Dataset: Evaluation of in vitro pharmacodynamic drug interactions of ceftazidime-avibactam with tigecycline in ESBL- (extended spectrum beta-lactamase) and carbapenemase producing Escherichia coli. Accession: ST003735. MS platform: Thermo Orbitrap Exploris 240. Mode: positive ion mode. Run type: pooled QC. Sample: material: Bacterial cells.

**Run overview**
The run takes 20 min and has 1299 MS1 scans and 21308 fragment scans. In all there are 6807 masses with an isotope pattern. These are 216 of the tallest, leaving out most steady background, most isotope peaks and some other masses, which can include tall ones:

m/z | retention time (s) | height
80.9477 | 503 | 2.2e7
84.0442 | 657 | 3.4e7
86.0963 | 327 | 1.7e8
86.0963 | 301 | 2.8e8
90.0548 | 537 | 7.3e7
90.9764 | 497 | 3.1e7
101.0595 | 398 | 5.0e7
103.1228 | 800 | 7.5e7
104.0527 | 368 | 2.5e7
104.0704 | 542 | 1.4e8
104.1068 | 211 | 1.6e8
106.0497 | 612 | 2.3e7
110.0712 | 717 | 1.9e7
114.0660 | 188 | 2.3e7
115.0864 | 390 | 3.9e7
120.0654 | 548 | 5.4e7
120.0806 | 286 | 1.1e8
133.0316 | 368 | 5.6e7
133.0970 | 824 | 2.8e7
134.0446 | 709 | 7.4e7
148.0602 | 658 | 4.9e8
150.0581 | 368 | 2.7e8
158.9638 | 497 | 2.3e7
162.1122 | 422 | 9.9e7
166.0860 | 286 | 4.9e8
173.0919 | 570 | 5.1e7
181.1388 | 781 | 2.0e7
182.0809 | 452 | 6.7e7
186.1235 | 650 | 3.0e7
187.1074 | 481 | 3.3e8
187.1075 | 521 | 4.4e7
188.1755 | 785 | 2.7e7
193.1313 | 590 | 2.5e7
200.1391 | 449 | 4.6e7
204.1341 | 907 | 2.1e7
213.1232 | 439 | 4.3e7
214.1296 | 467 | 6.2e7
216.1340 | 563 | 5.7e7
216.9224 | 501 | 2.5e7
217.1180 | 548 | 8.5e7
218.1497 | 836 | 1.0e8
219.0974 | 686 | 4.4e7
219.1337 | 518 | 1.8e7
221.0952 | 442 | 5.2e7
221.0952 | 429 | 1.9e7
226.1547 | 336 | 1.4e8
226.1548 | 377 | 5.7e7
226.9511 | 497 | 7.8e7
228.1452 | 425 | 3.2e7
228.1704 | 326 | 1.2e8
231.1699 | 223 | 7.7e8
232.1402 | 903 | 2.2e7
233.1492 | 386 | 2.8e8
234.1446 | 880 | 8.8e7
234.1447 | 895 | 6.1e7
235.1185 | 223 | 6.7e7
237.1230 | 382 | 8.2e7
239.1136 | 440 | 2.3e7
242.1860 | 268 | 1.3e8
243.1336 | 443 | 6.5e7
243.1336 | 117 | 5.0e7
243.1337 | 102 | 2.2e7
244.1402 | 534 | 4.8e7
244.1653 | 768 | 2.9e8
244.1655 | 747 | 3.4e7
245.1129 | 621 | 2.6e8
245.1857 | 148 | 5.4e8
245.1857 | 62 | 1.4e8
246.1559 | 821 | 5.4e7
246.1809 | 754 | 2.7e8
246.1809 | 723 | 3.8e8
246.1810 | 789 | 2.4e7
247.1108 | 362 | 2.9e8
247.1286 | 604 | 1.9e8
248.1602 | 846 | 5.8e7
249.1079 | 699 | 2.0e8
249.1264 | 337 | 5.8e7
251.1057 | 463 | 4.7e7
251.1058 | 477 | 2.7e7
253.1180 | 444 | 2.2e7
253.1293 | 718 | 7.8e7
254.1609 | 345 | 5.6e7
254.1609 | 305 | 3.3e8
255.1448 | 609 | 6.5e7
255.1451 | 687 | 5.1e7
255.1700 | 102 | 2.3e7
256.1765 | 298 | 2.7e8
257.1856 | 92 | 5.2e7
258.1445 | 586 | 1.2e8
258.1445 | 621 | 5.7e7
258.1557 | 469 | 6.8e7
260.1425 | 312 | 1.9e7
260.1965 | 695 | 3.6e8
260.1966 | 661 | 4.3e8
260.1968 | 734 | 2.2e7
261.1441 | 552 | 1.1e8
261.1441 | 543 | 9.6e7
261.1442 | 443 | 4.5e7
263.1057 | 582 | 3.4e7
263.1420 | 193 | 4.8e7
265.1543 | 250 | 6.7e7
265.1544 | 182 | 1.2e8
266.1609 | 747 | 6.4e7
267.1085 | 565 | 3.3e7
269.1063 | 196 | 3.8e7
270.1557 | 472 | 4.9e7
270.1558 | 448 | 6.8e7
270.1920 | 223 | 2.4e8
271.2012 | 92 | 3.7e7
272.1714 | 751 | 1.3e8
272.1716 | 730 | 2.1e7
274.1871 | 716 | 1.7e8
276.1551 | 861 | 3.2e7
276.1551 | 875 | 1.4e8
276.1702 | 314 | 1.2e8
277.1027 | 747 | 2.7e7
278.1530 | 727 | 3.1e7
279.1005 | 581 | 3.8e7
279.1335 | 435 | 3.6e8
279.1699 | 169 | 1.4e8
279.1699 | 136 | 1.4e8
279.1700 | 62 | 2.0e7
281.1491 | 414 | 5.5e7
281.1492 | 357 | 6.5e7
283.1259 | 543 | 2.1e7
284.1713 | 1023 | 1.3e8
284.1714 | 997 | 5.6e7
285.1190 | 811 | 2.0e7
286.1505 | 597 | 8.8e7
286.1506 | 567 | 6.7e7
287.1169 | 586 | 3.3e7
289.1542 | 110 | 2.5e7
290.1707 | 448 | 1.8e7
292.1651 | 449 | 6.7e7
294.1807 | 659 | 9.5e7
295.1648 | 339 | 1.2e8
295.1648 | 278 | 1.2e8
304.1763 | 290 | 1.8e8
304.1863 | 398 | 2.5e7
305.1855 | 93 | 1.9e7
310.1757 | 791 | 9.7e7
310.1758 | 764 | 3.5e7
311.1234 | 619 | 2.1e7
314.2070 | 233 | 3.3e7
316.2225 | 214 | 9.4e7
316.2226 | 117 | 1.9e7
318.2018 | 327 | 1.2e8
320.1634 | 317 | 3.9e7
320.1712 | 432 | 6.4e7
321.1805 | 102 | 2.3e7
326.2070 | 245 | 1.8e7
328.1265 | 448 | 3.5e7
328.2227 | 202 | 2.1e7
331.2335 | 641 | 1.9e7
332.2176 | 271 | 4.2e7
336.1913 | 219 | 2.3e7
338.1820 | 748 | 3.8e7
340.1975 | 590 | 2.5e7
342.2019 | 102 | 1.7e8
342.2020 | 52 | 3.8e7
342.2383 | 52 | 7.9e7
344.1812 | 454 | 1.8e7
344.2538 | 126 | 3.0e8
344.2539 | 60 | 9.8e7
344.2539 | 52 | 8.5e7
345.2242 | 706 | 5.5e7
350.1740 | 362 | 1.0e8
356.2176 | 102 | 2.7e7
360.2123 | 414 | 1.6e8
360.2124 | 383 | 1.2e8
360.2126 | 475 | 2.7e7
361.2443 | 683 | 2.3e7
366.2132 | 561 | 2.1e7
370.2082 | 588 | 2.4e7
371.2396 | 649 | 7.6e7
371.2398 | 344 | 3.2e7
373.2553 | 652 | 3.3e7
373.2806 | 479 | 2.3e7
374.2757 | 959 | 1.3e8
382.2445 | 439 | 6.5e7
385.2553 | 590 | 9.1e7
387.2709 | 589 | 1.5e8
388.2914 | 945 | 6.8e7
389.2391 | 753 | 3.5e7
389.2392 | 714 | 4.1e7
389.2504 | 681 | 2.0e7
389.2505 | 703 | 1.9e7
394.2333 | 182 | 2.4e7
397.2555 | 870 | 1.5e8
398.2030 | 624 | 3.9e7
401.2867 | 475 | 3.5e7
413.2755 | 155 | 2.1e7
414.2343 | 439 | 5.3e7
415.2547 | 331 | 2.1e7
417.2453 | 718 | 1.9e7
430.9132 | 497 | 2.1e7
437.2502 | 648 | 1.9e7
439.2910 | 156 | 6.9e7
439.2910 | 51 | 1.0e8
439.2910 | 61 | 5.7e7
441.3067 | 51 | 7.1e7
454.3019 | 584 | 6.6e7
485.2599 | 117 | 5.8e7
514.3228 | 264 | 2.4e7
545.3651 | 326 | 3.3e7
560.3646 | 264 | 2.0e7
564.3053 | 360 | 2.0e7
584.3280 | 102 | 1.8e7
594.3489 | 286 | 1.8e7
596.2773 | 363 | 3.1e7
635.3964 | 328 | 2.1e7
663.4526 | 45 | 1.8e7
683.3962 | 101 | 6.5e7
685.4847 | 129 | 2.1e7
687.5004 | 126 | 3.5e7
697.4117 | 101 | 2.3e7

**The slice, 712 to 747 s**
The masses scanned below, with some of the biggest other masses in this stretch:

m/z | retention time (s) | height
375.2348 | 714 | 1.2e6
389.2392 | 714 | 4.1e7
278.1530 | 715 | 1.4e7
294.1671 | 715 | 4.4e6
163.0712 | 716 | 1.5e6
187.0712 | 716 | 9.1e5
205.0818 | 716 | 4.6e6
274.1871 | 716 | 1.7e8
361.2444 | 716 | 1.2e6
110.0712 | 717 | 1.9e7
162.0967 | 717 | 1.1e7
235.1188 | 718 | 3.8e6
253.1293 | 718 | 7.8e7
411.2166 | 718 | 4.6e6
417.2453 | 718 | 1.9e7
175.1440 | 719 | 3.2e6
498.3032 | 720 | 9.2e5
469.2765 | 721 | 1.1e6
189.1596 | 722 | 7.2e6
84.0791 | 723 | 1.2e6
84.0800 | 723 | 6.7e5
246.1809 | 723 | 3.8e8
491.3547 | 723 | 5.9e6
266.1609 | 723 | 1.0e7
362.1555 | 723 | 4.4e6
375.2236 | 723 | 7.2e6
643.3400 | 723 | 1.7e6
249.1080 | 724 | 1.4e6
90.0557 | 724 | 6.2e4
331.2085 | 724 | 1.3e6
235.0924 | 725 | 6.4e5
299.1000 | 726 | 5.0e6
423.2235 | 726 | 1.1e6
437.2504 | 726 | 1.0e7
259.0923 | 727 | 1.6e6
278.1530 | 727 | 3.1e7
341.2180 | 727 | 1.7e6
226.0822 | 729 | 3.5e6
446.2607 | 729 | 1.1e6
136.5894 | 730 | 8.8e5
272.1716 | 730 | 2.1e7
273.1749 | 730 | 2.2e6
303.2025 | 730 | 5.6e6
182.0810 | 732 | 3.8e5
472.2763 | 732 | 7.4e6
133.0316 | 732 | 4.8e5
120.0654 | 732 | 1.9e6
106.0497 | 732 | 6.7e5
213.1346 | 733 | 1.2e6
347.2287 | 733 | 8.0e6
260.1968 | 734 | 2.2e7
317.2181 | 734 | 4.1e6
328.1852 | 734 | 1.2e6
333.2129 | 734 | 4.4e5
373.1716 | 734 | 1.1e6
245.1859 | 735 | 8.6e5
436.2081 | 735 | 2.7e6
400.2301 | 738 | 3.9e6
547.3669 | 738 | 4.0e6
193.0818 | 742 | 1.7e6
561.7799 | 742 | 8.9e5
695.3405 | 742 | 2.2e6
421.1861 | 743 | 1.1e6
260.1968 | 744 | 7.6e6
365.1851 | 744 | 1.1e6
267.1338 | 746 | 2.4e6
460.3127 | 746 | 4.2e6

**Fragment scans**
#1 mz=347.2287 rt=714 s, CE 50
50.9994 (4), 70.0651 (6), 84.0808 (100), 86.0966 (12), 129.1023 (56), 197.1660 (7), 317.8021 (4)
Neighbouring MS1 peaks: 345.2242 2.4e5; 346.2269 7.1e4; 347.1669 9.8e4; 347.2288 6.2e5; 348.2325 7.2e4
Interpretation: [M+H]+ of C15H30N4O5; a weak lead is Lys-Leu-Ser, CC(C)CC(NC(=O)C(N)CCCCN)C(=O)NC(CO)C(=O)O or something close to it.
Possible structures for C15H30N4O5 [M+H]+ (probability):
Lys-Leu-Ser, CC(C)CC(NC(=O)C(N)CCCCN)C(=O)NC(CO)C(=O)O 0.21
Lys-Ile-Ser, CCC(C)C(NC(=O)C(N)CCCCN)C(=O)NC(CO)C(=O)O 0.05
not listed 0.74
Fragment ions:
m/z 70.0651 C4H8N+
m/z 84.0808 C5H10N+
m/z 86.0966 C5H12N+
m/z 129.1023 C6H13N2O+

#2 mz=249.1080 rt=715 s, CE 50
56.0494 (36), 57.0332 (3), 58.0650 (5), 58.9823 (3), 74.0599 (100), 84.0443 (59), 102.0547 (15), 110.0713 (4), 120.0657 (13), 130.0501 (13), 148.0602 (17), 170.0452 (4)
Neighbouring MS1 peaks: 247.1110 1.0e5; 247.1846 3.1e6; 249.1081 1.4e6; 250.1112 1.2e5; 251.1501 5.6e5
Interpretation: [M+H]+ of C9H16N2O6; probably Thr-Glu, CC(O)C(N)C(=O)NC(CCC(=O)O)C(=O)O or a near isomer. Likely class: Carboxylic acids and derivatives.
Fragment ions:
m/z 56.0494 C3H6N+
m/z 58.0650 C3H8N+
m/z 74.0599 C3H8NO+
m/z 84.0443 C4H6NO+
m/z 102.0547 C4H8NO2+
m/z 120.0657 C4H10NO3+
m/z 130.0501 C5H8NO3+
m/z 148.0602 C5H10NO4+

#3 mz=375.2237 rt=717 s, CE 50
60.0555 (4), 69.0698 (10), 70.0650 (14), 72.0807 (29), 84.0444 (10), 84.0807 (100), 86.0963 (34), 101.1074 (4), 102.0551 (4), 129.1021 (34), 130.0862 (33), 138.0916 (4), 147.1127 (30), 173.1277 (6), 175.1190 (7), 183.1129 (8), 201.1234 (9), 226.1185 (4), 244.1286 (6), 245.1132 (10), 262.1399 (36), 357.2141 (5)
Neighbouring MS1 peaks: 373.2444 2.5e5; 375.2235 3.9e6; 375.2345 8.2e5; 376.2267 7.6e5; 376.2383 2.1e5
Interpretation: Ion C16H31N4O6+, likely [M+H]+ of C16H30N4O6; structure open.
Possible structures for C16H30N4O6 [M+H]+ (probability):
isoleucylaspartyllysine, CCC(C)C(N)C(=O)NC(CC(=O)O)C(=O)NC(CCCCN)C(=O)O 0.24
leucylaspartyllysine, CC(C)CC(N)C(=O)NC(CC(=O)O)C(=O)NC(CCCCN)C(=O)O 0.07
not listed 0.69
Fragment ions:
m/z 69.0698 C5H9+
m/z 70.0650 C4H8N+
m/z 72.0807 C4H10N+
m/z 84.0444 C4H6NO+
m/z 84.0807 C5H10N+
m/z 86.0963 C5H12N+
m/z 101.1074 C5H13N2+
m/z 129.1021 C6H13N2O+
m/z 130.0862 C6H12NO2+
m/z 138.0916 C8H12NO+
m/z 147.1127 C6H15N2O2+
m/z 173.1277 C8H17N2O2+
m/z 175.1190 C6H15N4O2+
m/z 183.1129 C9H15N2O2+
m/z 201.1234 C9H17N2O3+
m/z 226.1185 C10H16N3O3+
m/z 244.1286 C10H18N3O4+
m/z 245.1132 C10H17N2O5+
m/z 262.1399 C10H20N3O5+

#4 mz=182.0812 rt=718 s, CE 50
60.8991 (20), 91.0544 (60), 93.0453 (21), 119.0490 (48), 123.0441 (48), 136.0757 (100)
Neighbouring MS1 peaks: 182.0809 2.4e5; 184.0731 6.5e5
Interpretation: [M+H]+ of C9H11NO3, probably Tyrosine, NC(Cc1ccc(O)cc1)C(=O)O. Likely class: Carboxylic acids and derivatives.
Possible structures for C9H11NO3 [M+H]+ (probability):
Tyrosine, NC(Cc1ccc(O)cc1)C(=O)O 0.90
not listed 0.10
Fragment ions:
m/z 91.0544 C7H7+ benzyl/tropylium
m/z 119.0490 C8H7O+ (CH5NO2 lost)
m/z 123.0441 C7H7O2+ (C2H5NO lost)
m/z 136.0757 C8H10NO+ tyrosine immonium

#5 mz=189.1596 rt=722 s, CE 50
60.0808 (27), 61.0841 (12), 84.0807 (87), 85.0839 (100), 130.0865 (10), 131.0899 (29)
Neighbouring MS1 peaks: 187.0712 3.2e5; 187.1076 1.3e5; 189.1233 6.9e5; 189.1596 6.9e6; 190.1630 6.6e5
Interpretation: Composition C9H21N2O2+; not identified further. Some main peaks are unassigned, so the spectrum may be mixed.

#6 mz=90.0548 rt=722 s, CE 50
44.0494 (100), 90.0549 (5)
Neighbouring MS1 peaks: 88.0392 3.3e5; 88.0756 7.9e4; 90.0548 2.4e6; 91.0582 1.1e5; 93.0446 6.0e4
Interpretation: Tentatively Alanine, CC(N)C(=O)O (C3H7NO2, [M+H]+). Likely class: Carboxylic acids and derivatives.
Possible structures for C3H7NO2 [M+H]+ (probability):
Alanine, CC(N)C(=O)O 0.51
Sarcosine, CNCC(=O)O 0.13
not listed 0.36
Fragment ions:
m/z 44.0494 C2H6N+ (CH2O2 lost)
m/z 90.0549 C3H8NO2+ precursor

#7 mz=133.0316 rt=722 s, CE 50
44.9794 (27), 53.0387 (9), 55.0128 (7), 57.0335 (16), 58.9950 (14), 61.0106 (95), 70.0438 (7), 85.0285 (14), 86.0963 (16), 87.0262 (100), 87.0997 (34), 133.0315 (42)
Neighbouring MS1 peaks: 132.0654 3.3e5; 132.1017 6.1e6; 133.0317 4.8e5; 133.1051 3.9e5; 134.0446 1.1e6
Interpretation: Losses from the precursor: CH2O2 to 87.0262, CH4S to 85.0285. Low-mass fragments fit 85.0285 C4H5O2+, 57.0335 C3H5O+, 53.0387 C4H5+.

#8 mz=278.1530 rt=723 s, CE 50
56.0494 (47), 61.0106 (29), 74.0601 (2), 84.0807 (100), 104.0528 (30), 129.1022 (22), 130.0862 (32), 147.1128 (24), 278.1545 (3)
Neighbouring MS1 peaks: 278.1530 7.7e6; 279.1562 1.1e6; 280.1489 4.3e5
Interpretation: [M+H]+ of C11H23N3O3S; a weak lead is methionyllysine, CSCCC(N)C(=O)NC(CCCCN)C(=O)O or something close to it. Likely class: Carboxylic acids and derivatives.
Fragment ions:
m/z 56.0494 C3H6N+
m/z 61.0106 C2H5S+
m/z 84.0807 C5H10N+
m/z 104.0528 C4H10NS+
m/z 129.1022 C6H13N2O+
m/z 130.0862 C6H12NO2+
m/z 147.1128 C6H15N2O2+
m/z 278.1545 C11H24N3O3S+ precursor

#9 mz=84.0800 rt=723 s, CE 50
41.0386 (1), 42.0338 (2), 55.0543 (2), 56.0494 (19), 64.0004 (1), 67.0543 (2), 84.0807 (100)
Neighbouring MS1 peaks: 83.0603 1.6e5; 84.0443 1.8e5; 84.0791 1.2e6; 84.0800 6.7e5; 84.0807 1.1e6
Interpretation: Losses from the precursor: C2H4 to 56.0494. Low-mass fragments fit 67.0543 C5H7+, 56.0494 C3H6N+, 55.0543 C4H7+, 42.0338 C2H4N+, 41.0386 C3H5+. The spectrum may be mixed.

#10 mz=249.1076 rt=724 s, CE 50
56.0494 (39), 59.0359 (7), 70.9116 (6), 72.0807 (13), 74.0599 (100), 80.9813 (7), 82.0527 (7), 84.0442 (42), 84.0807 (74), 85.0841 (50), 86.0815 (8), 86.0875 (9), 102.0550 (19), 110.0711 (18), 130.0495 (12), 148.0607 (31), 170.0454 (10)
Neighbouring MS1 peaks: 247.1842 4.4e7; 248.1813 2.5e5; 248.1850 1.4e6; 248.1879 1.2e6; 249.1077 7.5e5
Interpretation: [M+H]+ of C9H16N2O6; a weak lead is Thr-Glu, CC(O)C(N)C(=O)NC(CCC(=O)O)C(=O)O or something close to it. Likely class: Carboxylic acids and derivatives.
Fragment ions:
m/z 56.0494 C3H6N+
m/z 72.0807 C4H10N+
m/z 74.0599 C3H8NO+
m/z 84.0442 C4H6NO+
m/z 84.0807 C5H10N+
m/z 102.0550 C4H8NO2+
m/z 130.0495 C5H8NO3+
m/z 148.0607 C5H10NO4+
m/z 170.0454 C7H8NO4+

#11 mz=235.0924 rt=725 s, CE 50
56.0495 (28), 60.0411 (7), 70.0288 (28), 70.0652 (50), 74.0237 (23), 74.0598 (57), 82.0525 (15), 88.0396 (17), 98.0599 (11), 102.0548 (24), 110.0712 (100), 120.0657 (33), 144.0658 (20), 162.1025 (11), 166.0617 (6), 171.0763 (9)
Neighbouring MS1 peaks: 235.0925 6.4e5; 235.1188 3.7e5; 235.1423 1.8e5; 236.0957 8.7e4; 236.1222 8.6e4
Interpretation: Ion C8H15N2O6+, likely [M+H]+ of C8H14N2O6; structure open.
Possible structures for C8H14N2O6 [M+H]+ (probability):
beta-aspartyl-threonine, CC(O)C(NC(=O)CC(N)C(=O)O)C(=O)O 0.35
aspartylthreonine, CC(O)C(NC(=O)C(N)CC(=O)O)C(=O)O 0.06
not listed 0.59
Fragment ions:
m/z 56.0495 C3H6N+
m/z 70.0288 C3H4NO+
m/z 70.0652 C4H8N+
m/z 74.0237 C2H4NO2+
m/z 74.0598 C3H8NO+
m/z 88.0396 C3H6NO2+
m/z 98.0599 C5H8NO+
m/z 102.0548 C4H8NO2+
m/z 120.0657 C4H10NO3+
m/z 144.0658 C6H10NO3+ (C2H5NO3 lost)
m/z 171.0763 C7H11N2O3+ (CH2O2 + H2O lost)

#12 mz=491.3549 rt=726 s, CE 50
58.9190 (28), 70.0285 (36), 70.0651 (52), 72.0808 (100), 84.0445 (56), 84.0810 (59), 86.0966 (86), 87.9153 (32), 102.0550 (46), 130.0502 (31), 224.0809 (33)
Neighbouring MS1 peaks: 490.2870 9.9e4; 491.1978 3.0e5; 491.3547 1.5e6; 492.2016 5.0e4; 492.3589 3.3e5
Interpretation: [2M+H]+ of C11H23N3O3; a weak lead is Lysylvaline, CC(C)C(NC(=O)C(N)CCCCN)C(=O)O or something close to it. Likely class: Carboxylic acids and derivatives. Another ion of the same compound would help confirm this.
Fragment ions:
m/z 70.0285 C3H4NO+
m/z 70.0651 C4H8N+
m/z 72.0808 C4H10N+
m/z 84.0445 C4H6NO+
m/z 84.0810 C5H10N+
m/z 86.0966 C5H12N+
m/z 102.0550 C4H8NO2+
m/z 130.0502 C5H8NO3+
m/z 224.0809 C13H10N3O+

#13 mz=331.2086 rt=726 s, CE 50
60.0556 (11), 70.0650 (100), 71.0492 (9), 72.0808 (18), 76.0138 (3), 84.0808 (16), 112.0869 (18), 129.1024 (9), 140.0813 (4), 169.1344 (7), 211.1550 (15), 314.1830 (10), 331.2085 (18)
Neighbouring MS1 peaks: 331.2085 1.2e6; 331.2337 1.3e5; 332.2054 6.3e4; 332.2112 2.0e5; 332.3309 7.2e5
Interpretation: [M+H]+ of C13H26N6O4; a weak lead is Arg-Val-Gly, CC(C)C(NC(=O)C(N)CCCN=C(N)N)C(=O)NCC(=O)O or something close to it.
Possible structures for C13H26N6O4 [M+H]+ (probability):
Arg-Val-Gly, CC(C)C(NC(=O)C(N)CCCN=C(N)N)C(=O)NCC(=O)O 0.40
not listed 0.60
Fragment ions:
m/z 70.0650 C4H8N+
m/z 71.0492 C4H7O+
m/z 72.0808 C4H10N+
m/z 84.0808 C5H10N+
m/z 112.0869 C5H10N3+
m/z 129.1024 C6H13N2O+
m/z 140.0813 C6H10N3O+
m/z 169.1344 C9H17N2O+
m/z 211.1550 C10H19N4O+
m/z 331.2085 C13H27N6O4+ precursor

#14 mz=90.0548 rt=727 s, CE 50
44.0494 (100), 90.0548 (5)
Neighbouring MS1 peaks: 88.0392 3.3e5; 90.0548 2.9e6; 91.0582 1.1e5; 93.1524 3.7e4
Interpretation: Tentatively Alanine, CC(N)C(=O)O (C3H7NO2, [M+H]+).
Possible structures for C3H7NO2 [M+H]+ (probability):
Alanine, CC(N)C(=O)O 0.51
Sarcosine, CNCC(=O)O 0.13
not listed 0.36
Fragment ions:
m/z 44.0494 C2H6N+ (CH2O2 lost)
m/z 90.0548 C3H8NO2+ precursor

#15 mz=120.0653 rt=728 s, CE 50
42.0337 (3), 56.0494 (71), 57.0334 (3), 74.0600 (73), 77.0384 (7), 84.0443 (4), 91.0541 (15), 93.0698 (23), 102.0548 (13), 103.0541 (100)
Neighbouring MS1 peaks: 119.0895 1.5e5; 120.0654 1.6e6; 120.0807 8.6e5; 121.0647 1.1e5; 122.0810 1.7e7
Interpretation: Composition C4H10NO3+; not identified further.
Fragment ions:
m/z 56.0494 C3H6N+ (CH2O2 + H2O lost)
m/z 74.0600 C3H8NO+ (CH2O2 lost)
m/z 84.0443 C4H6NO+ (2 H2O lost)
m/z 102.0548 C4H8NO2+ (H2O lost)

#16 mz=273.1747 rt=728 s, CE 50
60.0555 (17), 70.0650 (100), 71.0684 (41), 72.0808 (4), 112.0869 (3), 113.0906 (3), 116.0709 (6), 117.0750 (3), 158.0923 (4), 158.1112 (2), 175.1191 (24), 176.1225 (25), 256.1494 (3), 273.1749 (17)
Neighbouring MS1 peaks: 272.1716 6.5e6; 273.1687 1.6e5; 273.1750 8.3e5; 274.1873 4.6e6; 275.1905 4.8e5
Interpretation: Ion C11H22N5O3+, likely [M+H]+ of C11H21N5O3; structure open. What was isolated is the M+1 isotope of that ion.

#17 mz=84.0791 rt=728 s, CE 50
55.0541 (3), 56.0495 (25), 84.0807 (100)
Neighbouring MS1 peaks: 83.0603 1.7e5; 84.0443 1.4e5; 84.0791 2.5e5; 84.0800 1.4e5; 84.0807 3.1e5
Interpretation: Ion C5H10N+, likely [M+H]+ of C5H9N; structure open. The spectrum may be mixed.
Possible structures for C5H9N [M+H]+ (probability):
Pentanenitrile, CCCCC#N 0.11
2-ethyl-3-methyl-2H-azirine, CCC1N=C1C 0.05
2-Methylbutyronitrile, CCC(C)C#N 0.05
not listed 0.79
Fragment ions:
m/z 55.0541 C4H7+ (CH3N lost)
m/z 56.0495 C3H6N+ (C2H4 lost)
m/z 84.0807 C5H10N+ precursor

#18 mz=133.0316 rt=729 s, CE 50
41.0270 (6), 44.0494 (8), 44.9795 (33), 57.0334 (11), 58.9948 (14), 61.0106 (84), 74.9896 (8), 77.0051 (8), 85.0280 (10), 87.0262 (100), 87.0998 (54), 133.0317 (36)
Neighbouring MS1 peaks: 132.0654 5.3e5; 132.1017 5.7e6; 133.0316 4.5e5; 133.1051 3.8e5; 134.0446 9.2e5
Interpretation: Ion C5H9O2S+, likely [M+H]+ of C5H8O2S; structure open.
Possible structures for C5H8O2S [M+H]+ (probability):
3-methylsulfanyloxolan-2-one, CSC1CCOC1=O 0.19
not listed 0.81
Fragment ions:
m/z 44.9795 CHS+ (C4H8O2 lost)
m/z 57.0334 C3H5O+ (C2H4OS lost)
m/z 58.9948 C2H3S+ (C3H6O2 lost)
m/z 61.0106 C2H5S+ (C3H4O2 lost)
m/z 74.9896 C2H3OS+ (C3H6O lost)
m/z 77.0051 C2H5OS+ (C3H4O lost)
m/z 85.0280 C4H5O2+ (CH4S lost)
m/z 87.0262 C4H7S+ (CH2O2 lost)
m/z 133.0317 C5H9O2S+ precursor

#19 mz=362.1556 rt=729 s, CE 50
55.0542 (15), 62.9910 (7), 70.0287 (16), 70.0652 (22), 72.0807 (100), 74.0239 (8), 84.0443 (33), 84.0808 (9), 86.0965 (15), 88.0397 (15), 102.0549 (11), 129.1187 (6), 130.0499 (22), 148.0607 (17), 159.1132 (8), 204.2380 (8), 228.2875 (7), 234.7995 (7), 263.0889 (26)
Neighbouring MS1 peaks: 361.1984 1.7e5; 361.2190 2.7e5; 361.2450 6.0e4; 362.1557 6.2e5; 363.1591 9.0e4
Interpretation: [M+H]+ of C14H23N3O8; a weak lead is Val-Asp-Glu, CC(C)C(N)C(=O)NC(CC(=O)O)C(=O)NC(CCC(=O)O)C(=O)O or something close to it.
Possible structures for C14H23N3O8 [M+H]+ (probability):
Val-Asp-Glu, CC(C)C(N)C(=O)NC(CC(=O)O)C(=O)NC(CCC(=O)O)C(=O)O 0.26
CC(C)C(N)C(=O)NC(CC(=O)NC(CCC(=O)O)C(=O)O)C(=O)O (in silico) 0.04
not listed 0.70
Fragment ions:
m/z 55.0542 C4H7+
m/z 70.0287 C3H4NO+
m/z 70.0652 C4H8N+
m/z 72.0807 C4H10N+
m/z 74.0239 C2H4NO2+
m/z 84.0443 C4H6NO+
m/z 84.0808 C5H10N+
m/z 86.0965 C5H12N+
m/z 88.0397 C3H6NO2+
m/z 102.0549 C4H8NO2+
m/z 130.0499 C5H8NO3+
m/z 148.0607 C5H10NO4+
m/z 159.1132 C7H15N2O2+
m/z 263.0889 C12H13N3O4+•

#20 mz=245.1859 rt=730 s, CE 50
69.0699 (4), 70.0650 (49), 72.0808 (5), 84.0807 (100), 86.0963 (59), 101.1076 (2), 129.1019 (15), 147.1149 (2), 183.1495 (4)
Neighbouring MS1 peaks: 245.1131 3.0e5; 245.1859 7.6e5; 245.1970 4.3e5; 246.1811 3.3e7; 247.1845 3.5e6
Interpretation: Low-mass fragments fit 129.1019 C6H13N2O+, 86.0963 C5H12N+, 84.0807 C5H10N+, 72.0808 C4H10N+, 70.0650 C4H8N+. Commonly read as 86.0963 (leucine or isoleucine immonium), 84.0807 (lysine or pipecolate immonium), 70.0650 (proline immonium), though other structures fit. The spectrum may be mixed.

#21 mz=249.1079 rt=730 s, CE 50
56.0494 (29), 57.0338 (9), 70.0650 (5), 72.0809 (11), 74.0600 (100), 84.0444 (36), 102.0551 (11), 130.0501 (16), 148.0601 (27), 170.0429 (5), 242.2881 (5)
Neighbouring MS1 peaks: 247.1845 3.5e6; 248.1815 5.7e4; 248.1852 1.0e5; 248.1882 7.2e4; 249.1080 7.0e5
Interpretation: [M+H]+ of C9H16N2O6; probably Thr-Glu, CC(O)C(N)C(=O)NC(CCC(=O)O)C(=O)O or a near isomer. Likely class: Carboxylic acids and derivatives.
Fragment ions:
m/z 56.0494 C3H6N+
m/z 57.0338 C3H5O+
m/z 70.0650 C4H8N+
m/z 72.0809 C4H10N+
m/z 74.0600 C3H8NO+
m/z 84.0444 C4H6NO+
m/z 102.0551 C4H8NO2+
m/z 130.0501 C5H8NO3+
m/z 148.0601 C5H10NO4+

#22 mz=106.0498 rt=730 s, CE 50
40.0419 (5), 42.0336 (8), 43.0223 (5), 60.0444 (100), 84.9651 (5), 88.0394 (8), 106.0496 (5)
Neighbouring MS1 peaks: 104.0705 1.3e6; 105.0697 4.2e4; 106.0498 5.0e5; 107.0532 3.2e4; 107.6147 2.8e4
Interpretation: [M+H]+ of C3H7NO3, probably SERINE, NC(CO)C(=O)O. Likely class: Carboxylic acids and derivatives.
Possible structures for C3H7NO3 [M+H]+ (probability):
SERINE, NC(CO)C(=O)O 0.72
not listed 0.28
Fragment ions:
m/z 42.0336 C2H4N+ (CH2O2 + H2O lost)
m/z 60.0444 C2H6NO+ (CH2O2 lost)
m/z 88.0394 C3H6NO2+ (H2O lost)
m/z 106.0496 C3H8NO3+ precursor

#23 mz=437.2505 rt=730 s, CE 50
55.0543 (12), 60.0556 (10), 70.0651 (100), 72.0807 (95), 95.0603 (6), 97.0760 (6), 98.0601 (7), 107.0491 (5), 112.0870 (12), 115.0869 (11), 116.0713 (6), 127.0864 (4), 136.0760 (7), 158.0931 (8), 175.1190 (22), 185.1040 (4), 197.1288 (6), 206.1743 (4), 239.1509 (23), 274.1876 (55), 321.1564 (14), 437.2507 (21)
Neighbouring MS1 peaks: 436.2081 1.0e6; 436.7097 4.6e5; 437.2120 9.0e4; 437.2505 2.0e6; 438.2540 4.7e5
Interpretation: [M+H]+ of C20H32N6O5; a weak lead is Val-Arg-Tyr, CC(C)C(N)C(=O)NC(CCCN=C(N)N)C(=O)NC(Cc1ccc(O)cc1)C(=O)O or something close to it.
Possible structures for C20H32N6O5 [M+H]+ (probability):
Val-Arg-Tyr, CC(C)C(N)C(=O)NC(CCCN=C(N)N)C(=O)NC(Cc1ccc(O)cc1)C(=O)O 0.29
not listed 0.71
Fragment ions:
m/z 55.0543 C4H7+
m/z 70.0651 C4H8N+
m/z 72.0807 C4H10N+
m/z 95.0603 C5H7N2+
m/z 97.0760 C5H9N2+
m/z 98.0601 C5H8NO+
m/z 107.0491 C7H7O+
m/z 112.0870 C5H10N3+
m/z 115.0869 C5H11N2O+
m/z 116.0713 C5H10NO2+
m/z 127.0864 C6H11N2O+
m/z 136.0760 C8H10NO+
m/z 158.0931 C6H12N3O2+
m/z 175.1190 C6H15N4O2+
m/z 185.1040 C7H13N4O2+
m/z 197.1288 C10H17N2O2+
m/z 239.1509 C11H19N4O2+
m/z 274.1876 C11H24N5O3+
m/z 321.1564 C15H21N4O4+
m/z 437.2507 C20H33N6O5+ precursor

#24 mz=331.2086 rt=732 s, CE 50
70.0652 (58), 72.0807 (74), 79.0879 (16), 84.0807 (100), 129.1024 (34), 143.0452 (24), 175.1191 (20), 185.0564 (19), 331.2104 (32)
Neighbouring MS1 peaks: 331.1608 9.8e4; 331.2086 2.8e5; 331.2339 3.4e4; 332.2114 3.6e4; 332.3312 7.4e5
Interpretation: Ion C13H27N6O4+, likely [M+H]+ of C13H26N6O4; structure open.
Possible structures for C13H26N6O4 [M+H]+ (probability):
Arg-Val-Gly, CC(C)C(NC(=O)C(N)CCCN=C(N)N)C(=O)NCC(=O)O 0.10
not listed 0.90
Fragment ions:
m/z 70.0652 C4H8N+
m/z 72.0807 C4H10N+
m/z 84.0807 C5H10N+
m/z 129.1024 C6H13N2O+
m/z 143.0452 C5H7N2O3+
m/z 175.1191 C6H15N4O2+
m/z 185.0564 C7H9N2O4+
m/z 331.2104 C13H27N6O4+ precursor

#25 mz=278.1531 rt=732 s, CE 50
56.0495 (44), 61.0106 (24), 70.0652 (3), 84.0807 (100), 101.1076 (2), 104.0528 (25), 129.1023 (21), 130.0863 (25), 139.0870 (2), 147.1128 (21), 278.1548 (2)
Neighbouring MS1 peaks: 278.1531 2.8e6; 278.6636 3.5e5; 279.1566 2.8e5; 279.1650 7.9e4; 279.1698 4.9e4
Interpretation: [M+H]+ of C11H23N3O3S; a weak lead is methionyllysine, CSCCC(N)C(=O)NC(CCCCN)C(=O)O or something close to it. Likely class: Carboxylic acids and derivatives.
Fragment ions:
m/z 56.0495 C3H6N+
m/z 61.0106 C2H5S+
m/z 84.0807 C5H10N+
m/z 104.0528 C4H10NS+
m/z 129.1023 C6H13N2O+
m/z 130.0863 C6H12NO2+
m/z 147.1128 C6H15N2O2+
m/z 278.1548 C11H24N3O3S+ precursor

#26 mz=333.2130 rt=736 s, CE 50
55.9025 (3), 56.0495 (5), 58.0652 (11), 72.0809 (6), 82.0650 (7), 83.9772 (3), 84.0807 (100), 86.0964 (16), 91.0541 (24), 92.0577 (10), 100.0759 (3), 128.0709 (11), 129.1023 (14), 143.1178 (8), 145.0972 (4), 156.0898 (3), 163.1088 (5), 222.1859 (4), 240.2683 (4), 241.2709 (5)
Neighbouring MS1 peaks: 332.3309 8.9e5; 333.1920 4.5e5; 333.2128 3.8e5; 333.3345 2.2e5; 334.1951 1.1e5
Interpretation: Composition C14H29N4O5+; not identified further. Another ion of the same compound would help confirm this.
Fragment ions:
m/z 56.0495 C3H6N+
m/z 58.0652 C3H8N+
m/z 72.0809 C4H10N+
m/z 82.0650 C5H8N+
m/z 84.0807 C5H10N+
m/z 86.0964 C5H12N+
m/z 91.0541 C7H7+
m/z 128.0709 C6H10NO2+
m/z 129.1023 C6H13N2O+
m/z 143.1178 C7H15N2O+
m/z 145.0972 C6H13N2O2+

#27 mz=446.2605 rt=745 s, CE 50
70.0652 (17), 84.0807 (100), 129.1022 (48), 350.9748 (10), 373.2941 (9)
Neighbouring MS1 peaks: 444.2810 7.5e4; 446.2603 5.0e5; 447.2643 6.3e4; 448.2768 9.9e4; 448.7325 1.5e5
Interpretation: Ion C19H36N5O7+, likely [M+H]+ of C19H35N5O7; structure open. This scan alone may not settle the call.
Fragment ions:
m/z 70.0652 C4H8N+
m/z 84.0807 C5H10N+
m/z 129.1022 C6H13N2O+

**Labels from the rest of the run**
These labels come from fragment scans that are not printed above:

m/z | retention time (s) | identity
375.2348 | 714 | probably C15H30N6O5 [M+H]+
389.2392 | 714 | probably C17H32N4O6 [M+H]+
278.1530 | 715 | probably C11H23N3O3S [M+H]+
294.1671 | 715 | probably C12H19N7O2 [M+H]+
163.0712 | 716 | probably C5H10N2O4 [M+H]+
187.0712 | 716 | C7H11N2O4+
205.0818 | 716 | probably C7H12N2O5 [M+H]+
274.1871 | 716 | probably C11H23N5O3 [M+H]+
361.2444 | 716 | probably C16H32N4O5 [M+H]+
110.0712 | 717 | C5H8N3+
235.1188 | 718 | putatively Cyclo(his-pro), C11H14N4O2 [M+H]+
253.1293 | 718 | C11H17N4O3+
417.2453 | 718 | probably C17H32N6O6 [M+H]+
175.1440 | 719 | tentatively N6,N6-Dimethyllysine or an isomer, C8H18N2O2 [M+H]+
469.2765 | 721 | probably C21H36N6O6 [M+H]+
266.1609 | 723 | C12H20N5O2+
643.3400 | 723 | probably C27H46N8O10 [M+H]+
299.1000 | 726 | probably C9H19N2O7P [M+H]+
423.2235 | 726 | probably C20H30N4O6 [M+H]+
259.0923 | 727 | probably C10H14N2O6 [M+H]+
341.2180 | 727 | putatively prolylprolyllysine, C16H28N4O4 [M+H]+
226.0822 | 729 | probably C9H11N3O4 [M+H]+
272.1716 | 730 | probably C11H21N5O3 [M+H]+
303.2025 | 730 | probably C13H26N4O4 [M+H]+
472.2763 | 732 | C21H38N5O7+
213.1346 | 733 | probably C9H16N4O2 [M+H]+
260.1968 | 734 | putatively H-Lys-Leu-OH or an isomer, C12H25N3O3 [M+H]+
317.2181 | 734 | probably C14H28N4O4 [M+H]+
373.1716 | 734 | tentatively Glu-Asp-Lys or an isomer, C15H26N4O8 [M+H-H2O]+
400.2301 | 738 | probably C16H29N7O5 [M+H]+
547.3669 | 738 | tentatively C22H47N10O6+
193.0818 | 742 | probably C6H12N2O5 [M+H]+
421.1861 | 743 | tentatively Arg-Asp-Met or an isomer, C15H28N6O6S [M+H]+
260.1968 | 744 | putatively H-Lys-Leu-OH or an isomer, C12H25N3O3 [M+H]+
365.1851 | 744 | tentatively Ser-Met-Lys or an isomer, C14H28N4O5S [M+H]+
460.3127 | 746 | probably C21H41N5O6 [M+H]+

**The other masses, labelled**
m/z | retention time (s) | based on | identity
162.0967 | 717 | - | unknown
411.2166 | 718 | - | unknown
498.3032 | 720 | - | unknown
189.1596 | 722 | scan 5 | probably C9H21N2O2+ (the spectrum may be mixed)
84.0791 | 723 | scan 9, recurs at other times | unknown (perhaps background, or a peak's tail)
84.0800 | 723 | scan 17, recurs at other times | probably C5H9N [M+H]+ (the spectrum may be mixed) (perhaps background, or a peak's tail)
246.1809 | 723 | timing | probably [M+H]+ of the molecule that gives 491.3547 (tentatively Lysylvaline or an isomer)
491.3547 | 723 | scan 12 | tentatively Lysylvaline or an isomer, C11H23N3O3 [2M+H]+
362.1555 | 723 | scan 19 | tentatively Val-Asp-Glu or an isomer, C14H23N3O8 [M+H]+
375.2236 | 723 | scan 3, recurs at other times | probably C16H30N4O6 [M+H]+ (perhaps background, or a peak's tail)
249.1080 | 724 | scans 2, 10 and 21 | likely Thr-Glu or an isomer, C9H16N2O6 [M+H]+
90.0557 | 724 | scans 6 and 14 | tentatively Alanine, C3H7NO2 [M+H]+
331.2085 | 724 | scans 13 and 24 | tentatively Arg-Val-Gly or an isomer, C13H26N6O4 [M+H]+
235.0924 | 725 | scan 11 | probably C8H14N2O6 [M+H]+
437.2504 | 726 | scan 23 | tentatively Val-Arg-Tyr or an isomer, C20H32N6O5 [M+H]+
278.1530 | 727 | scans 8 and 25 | tentatively methionyllysine or an isomer, C11H23N3O3S [M+H]+
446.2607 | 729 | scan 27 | probably C19H35N5O7 [M+H]+
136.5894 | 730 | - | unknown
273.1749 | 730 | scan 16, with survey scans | probably an isotope peak of 272.1716
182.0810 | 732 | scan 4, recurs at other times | likely Tyrosine, C9H11NO3 [M+H]+ (perhaps background, or a peak's tail)
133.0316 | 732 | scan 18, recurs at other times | probably C5H8O2S [M+H]+ (perhaps background, or a peak's tail)
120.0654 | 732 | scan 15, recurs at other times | C4H10NO3+ (perhaps background, or a peak's tail)
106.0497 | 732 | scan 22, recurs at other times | likely SERINE, C3H7NO3 [M+H]+ (perhaps background, or a peak's tail)
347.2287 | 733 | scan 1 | tentatively Lys-Leu-Ser or an isomer, C15H30N4O5 [M+H]+
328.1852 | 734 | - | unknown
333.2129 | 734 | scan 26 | probably C14H29N4O5+
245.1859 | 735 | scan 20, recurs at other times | unknown (perhaps background, or a peak's tail)
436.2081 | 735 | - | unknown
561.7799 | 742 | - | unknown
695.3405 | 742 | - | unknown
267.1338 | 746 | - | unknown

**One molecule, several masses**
- At 723 s, 2 masses probably come from one molecule, tentatively Lysylvaline or an isomer (C11H23N3O3): 491.3547 [2M+H]+ and 246.1809 [M+H]+.